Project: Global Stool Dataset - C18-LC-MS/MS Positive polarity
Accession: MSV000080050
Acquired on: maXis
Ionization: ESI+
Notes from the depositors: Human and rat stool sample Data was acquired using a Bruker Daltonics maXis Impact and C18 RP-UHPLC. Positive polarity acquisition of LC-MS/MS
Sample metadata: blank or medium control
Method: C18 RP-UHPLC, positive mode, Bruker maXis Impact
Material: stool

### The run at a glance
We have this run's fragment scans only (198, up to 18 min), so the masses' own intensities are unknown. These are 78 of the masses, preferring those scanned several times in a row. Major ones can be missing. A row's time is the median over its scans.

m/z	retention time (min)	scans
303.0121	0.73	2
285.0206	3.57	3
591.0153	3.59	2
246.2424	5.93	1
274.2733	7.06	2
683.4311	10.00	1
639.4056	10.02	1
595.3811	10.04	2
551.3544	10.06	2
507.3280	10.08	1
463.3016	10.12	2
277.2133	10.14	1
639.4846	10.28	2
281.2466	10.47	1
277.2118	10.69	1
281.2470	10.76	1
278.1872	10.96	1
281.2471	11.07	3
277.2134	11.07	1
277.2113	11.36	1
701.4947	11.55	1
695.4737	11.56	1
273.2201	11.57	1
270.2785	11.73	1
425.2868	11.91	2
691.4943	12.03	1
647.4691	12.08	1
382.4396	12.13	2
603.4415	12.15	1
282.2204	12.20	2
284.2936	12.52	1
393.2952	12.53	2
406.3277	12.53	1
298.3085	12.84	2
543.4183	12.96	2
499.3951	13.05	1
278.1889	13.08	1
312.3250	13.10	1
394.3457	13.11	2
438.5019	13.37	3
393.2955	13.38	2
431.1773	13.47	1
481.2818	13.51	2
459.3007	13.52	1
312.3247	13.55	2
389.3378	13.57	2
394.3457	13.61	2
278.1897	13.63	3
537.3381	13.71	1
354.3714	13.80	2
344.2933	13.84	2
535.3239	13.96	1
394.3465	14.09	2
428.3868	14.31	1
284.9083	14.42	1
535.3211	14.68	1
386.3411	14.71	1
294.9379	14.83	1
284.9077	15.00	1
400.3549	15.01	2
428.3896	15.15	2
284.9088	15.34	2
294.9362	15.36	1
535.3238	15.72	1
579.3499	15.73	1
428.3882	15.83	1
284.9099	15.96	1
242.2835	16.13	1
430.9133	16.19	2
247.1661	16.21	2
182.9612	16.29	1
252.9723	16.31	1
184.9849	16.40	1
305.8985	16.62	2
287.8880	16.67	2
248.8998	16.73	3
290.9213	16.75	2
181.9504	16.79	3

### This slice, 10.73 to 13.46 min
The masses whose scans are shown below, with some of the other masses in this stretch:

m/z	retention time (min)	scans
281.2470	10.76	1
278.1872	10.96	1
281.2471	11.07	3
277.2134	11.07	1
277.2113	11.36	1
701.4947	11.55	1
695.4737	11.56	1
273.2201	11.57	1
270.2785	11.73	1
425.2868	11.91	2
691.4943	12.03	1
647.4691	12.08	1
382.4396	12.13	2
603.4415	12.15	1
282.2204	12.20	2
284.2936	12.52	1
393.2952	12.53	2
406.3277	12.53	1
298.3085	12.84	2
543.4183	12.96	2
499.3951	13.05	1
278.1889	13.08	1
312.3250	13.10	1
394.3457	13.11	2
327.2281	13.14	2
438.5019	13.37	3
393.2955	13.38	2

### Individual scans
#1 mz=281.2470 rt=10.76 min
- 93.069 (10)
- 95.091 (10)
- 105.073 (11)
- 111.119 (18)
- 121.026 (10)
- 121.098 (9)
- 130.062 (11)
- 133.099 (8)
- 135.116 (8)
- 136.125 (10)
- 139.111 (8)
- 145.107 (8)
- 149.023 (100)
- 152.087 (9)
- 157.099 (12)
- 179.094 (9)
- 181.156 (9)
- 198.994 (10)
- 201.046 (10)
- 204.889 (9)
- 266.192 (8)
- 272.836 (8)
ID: Ion formula probably C18H33O2+. Some main peaks are unassigned, so the spectrum may be mixed.

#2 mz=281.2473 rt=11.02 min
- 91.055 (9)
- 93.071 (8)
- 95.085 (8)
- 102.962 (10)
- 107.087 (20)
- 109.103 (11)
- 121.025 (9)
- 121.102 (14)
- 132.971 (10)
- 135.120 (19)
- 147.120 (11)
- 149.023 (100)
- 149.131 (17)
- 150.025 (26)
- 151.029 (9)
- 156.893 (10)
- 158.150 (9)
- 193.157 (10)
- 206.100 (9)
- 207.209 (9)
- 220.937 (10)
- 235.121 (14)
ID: Ion formula probably C18H33O2+. Some main peaks are unassigned, so the spectrum may be mixed.

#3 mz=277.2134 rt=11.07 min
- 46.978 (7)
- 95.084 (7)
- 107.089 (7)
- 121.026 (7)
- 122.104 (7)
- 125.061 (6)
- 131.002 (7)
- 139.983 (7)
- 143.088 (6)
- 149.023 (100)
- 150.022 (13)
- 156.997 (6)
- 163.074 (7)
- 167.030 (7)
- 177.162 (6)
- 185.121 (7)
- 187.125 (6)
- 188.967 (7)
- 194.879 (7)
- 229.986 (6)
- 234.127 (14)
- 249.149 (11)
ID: Ion formula probably C18H29O2+. This scan alone may not settle the call. Some main peaks are unassigned, so the spectrum may be mixed.

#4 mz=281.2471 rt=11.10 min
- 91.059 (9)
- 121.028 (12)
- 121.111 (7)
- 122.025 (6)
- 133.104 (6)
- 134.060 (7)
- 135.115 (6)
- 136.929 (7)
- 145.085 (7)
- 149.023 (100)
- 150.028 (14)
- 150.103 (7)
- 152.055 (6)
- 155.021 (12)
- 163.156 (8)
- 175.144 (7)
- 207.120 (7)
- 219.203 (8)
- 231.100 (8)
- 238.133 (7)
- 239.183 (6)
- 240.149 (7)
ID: Ion formula probably C18H33O2+. This scan alone may not settle the call. Some main peaks are unassigned, so the spectrum may be mixed.

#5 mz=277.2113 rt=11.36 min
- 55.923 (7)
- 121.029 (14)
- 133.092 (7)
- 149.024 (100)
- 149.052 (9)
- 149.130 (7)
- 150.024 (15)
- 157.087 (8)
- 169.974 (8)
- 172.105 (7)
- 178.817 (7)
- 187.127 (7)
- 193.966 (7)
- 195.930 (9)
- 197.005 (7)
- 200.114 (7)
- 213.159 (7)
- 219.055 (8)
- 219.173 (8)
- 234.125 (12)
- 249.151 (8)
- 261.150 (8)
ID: No formula scored well. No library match.

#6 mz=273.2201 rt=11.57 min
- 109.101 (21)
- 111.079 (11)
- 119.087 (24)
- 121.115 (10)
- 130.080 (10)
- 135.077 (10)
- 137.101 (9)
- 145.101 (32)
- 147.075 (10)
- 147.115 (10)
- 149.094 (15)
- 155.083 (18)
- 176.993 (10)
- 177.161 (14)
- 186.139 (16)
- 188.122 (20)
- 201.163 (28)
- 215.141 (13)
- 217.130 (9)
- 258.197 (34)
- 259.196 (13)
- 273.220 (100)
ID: Ion formula probably C19H29O+.

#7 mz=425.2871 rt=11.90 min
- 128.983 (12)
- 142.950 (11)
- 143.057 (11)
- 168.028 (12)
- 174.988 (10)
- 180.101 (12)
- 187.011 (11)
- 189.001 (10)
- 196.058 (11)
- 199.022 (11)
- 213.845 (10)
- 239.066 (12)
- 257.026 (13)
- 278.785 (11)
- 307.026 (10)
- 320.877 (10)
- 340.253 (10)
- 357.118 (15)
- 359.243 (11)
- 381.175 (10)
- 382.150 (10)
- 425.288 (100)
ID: Ion formula probably C22H42NaO6+. This ion alone may not settle the call. Some main peaks are unassigned, so the spectrum may be mixed.

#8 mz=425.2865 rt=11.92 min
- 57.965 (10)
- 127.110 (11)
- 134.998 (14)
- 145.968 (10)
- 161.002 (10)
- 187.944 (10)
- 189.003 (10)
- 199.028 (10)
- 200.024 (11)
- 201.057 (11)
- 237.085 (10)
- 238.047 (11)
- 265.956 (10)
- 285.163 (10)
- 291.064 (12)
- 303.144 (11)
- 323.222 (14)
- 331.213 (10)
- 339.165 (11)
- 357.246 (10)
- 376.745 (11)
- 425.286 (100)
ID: Ion formula probably C22H42NaO6+. This ion alone may not settle the call. Some main peaks are unassigned, so the spectrum may be mixed.

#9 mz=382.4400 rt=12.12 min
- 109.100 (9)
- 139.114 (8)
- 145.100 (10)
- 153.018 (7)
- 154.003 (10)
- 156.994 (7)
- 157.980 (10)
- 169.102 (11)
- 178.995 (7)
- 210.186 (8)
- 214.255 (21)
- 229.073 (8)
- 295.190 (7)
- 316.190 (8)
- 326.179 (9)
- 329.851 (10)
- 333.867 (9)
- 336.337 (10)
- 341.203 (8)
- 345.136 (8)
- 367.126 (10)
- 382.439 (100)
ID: Ion formula probably C26H56N+.

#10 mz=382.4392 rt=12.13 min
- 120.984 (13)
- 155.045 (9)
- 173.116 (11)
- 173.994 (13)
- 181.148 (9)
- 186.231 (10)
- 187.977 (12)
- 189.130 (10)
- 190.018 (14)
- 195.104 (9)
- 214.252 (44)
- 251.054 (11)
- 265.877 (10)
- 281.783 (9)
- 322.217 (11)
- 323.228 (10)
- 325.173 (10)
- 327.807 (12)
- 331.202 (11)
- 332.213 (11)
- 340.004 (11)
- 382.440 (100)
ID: Ion formula probably C26H56N+.

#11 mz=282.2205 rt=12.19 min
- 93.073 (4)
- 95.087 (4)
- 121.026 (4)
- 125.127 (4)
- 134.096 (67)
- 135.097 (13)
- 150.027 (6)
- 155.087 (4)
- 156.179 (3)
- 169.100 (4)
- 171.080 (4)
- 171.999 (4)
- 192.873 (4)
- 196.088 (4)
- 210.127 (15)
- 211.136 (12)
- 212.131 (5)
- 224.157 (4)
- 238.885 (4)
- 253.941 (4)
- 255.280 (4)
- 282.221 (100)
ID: Tentatively DBDPA, CC(C)(C)c1ccc(Nc2ccc(C(C)(C)C)cc2)cc1 or a related isomer (C20H27N, [M+H]+). Likely class: Benzene and substituted derivatives.
Peak formulas, by exact mass:
- 134.096 = C9H12N+
- 169.100 = C13H13+
- 210.127 = C15H16N+
- 282.221 = C20H28N+ (precursor)
Ranked candidates for C20H27N [M+H]+:
- DBDPA, CC(C)(C)c1ccc(Nc2ccc(C(C)(C)C)cc2)cc1, p=43%
- N-phenyl-4-(2,4,4-trimethylpentan-2-yl)aniline, CC(C)(C)CC(C)(C)c1ccc(Nc2ccccc2)cc1, p=31%
- none of these, p=26%

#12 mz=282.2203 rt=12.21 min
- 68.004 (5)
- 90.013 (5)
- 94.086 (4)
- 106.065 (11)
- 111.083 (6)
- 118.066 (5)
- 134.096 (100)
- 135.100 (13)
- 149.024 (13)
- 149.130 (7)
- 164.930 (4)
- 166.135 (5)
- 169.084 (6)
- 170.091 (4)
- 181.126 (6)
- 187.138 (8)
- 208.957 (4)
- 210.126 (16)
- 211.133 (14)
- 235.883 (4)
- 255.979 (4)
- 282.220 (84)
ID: [M+H]+ of C20H27N; probably DBDPA, CC(C)(C)c1ccc(Nc2ccc(C(C)(C)C)cc2)cc1 or a near isomer.
Peak formulas, by exact mass:
- 106.065 = C7H8N+
- 118.066 = C8H8N+
- 134.096 = C9H12N+
- 210.126 = C15H16N+
- 282.220 = C20H28N+ (precursor)
Ranked candidates for C20H27N [M+H]+:
- DBDPA, CC(C)(C)c1ccc(Nc2ccc(C(C)(C)C)cc2)cc1, p=43%
- N-phenyl-4-(2,4,4-trimethylpentan-2-yl)aniline, CC(C)(C)CC(C)(C)c1ccc(Nc2ccccc2)cc1, p=12%
- none of these, p=45%

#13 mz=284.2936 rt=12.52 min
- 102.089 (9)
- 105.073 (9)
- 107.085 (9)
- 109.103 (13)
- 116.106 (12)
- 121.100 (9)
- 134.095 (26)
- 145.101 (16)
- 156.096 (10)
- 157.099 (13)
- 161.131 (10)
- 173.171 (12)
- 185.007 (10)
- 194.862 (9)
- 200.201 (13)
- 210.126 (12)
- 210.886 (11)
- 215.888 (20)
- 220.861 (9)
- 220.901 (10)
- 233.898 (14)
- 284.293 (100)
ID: Ion formula probably C18H38NO+.

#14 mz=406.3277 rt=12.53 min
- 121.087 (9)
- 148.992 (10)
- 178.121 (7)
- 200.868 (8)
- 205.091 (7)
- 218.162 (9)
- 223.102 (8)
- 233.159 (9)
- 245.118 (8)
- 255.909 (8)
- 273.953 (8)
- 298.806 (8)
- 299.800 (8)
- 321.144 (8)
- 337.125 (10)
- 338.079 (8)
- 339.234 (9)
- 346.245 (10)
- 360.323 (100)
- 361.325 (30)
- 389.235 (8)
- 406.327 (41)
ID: Ion formula probably C25H44NO3+. This scan alone may not settle the call.
Peak formulas, by exact mass:
- 121.087 = C5H13O3+
- 178.121 = C11H16NO+
- 360.323 = C24H42NO+
- 406.327 = C25H44NO3+ (precursor)

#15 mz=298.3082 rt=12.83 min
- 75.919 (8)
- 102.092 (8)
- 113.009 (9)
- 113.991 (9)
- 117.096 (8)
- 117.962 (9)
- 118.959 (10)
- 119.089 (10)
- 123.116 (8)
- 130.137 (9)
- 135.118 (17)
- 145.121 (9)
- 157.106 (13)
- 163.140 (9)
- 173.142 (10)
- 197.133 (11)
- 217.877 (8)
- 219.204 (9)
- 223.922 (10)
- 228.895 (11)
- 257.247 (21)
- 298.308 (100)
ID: Ion formula probably C19H40NO+. This scan alone may not settle the call.

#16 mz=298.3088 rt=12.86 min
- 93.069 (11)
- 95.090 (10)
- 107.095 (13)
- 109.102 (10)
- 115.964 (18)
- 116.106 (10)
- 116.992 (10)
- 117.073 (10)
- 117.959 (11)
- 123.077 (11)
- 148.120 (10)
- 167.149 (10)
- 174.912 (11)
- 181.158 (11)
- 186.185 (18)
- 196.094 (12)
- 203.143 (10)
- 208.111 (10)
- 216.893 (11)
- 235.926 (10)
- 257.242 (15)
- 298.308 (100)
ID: Ion formula probably C19H40NO+. This scan alone may not settle the call. Some main peaks are unassigned, so the spectrum may be mixed.

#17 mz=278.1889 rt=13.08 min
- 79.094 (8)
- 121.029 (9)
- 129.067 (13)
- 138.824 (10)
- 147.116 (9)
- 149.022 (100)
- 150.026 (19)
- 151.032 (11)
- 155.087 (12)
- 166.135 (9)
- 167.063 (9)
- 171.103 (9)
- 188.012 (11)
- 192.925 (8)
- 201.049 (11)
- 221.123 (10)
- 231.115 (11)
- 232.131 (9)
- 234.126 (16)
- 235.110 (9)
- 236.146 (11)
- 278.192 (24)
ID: Ion formula probably C20H24N+. This scan alone may not settle the call. Some main peaks are unassigned, so the spectrum may be mixed.

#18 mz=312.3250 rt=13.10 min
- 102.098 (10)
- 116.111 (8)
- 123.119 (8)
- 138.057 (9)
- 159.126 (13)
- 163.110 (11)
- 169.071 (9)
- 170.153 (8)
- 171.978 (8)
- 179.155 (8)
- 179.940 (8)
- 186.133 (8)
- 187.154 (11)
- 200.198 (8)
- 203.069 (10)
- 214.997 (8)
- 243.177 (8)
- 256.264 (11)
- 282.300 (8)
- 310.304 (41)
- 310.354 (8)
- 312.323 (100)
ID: Ion formula probably C20H42NO+. This scan alone may not settle the call.

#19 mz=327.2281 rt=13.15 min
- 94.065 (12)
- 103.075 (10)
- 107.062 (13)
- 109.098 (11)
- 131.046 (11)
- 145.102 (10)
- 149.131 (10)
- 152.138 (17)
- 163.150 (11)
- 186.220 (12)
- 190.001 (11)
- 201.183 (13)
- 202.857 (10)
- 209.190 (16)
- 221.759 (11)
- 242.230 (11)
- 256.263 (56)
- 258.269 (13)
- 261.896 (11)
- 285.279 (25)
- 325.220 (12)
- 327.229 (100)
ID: Fragments with one fitting formula: 145.102 C11H13+, 94.065 C6H8N+. No formula scored well. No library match.

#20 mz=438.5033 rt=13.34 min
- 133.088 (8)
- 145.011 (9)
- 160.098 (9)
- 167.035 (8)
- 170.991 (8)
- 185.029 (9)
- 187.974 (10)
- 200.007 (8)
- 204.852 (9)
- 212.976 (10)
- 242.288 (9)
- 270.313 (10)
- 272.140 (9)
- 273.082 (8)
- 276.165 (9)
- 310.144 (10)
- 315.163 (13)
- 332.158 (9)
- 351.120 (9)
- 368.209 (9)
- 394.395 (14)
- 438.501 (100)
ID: Ion formula probably C30H64N+. This scan alone may not settle the call.

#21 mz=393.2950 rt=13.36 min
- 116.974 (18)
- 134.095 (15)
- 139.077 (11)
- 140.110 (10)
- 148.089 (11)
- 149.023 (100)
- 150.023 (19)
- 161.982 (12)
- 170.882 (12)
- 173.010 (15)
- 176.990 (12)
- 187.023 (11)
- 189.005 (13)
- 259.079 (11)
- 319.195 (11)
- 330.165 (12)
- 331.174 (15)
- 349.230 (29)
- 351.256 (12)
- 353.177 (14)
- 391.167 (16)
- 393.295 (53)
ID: Ion formula probably C22H42NaO4+. This scan alone may not settle the call. Some main peaks are unassigned, so the spectrum may be mixed.

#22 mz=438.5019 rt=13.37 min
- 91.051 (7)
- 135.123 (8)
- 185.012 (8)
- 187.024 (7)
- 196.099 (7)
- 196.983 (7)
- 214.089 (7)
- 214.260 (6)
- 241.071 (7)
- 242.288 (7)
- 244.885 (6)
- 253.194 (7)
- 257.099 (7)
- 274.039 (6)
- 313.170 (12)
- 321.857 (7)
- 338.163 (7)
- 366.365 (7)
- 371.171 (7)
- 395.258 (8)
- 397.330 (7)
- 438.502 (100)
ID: Ion formula probably C30H64N+. This scan alone may not settle the call.

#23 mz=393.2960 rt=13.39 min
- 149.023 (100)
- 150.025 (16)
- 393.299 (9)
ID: Ion formula probably C22H42NaO4+. This scan alone may not settle the call.

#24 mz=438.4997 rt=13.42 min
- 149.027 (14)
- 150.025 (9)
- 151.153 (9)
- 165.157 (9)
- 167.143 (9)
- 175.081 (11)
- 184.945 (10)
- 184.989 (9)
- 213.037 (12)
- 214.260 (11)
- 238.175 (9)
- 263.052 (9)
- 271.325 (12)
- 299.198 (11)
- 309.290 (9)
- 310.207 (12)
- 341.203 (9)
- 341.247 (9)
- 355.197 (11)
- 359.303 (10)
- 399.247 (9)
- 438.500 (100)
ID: Ion formula probably C30H64N+. This scan alone may not settle the call.

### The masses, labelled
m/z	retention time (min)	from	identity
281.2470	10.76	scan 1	tentatively C18H33O2+ (the spectrum may be mixed)
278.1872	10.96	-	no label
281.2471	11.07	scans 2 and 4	tentatively C18H33O2+ (the spectrum may be mixed)
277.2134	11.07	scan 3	tentatively C18H29O2+ (the spectrum may be mixed)
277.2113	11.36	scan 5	no label
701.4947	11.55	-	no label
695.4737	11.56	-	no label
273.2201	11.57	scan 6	tentatively C19H29O+
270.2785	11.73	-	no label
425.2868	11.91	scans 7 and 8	tentatively C22H42NaO6+ (the spectrum may be mixed)
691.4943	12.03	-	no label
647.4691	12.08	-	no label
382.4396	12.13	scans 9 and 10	tentatively C26H56N+
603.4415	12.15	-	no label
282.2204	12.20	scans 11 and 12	likely DBDPA or an isomer, C20H27N [M+H]+, usually a lab contaminant
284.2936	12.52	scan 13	tentatively C18H38NO+
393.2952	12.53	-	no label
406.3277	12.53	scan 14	tentatively C25H44NO3+
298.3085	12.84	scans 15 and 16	tentatively C19H40NO+
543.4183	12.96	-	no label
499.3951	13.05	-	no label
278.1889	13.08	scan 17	tentatively C20H24N+ (the spectrum may be mixed)
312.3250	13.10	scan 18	tentatively C20H42NO+
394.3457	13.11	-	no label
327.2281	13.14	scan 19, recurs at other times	no label (perhaps background, or a peak's tail)
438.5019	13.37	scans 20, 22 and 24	tentatively C30H64N+
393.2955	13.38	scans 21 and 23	tentatively C22H42NaO4+ (the spectrum may be mixed)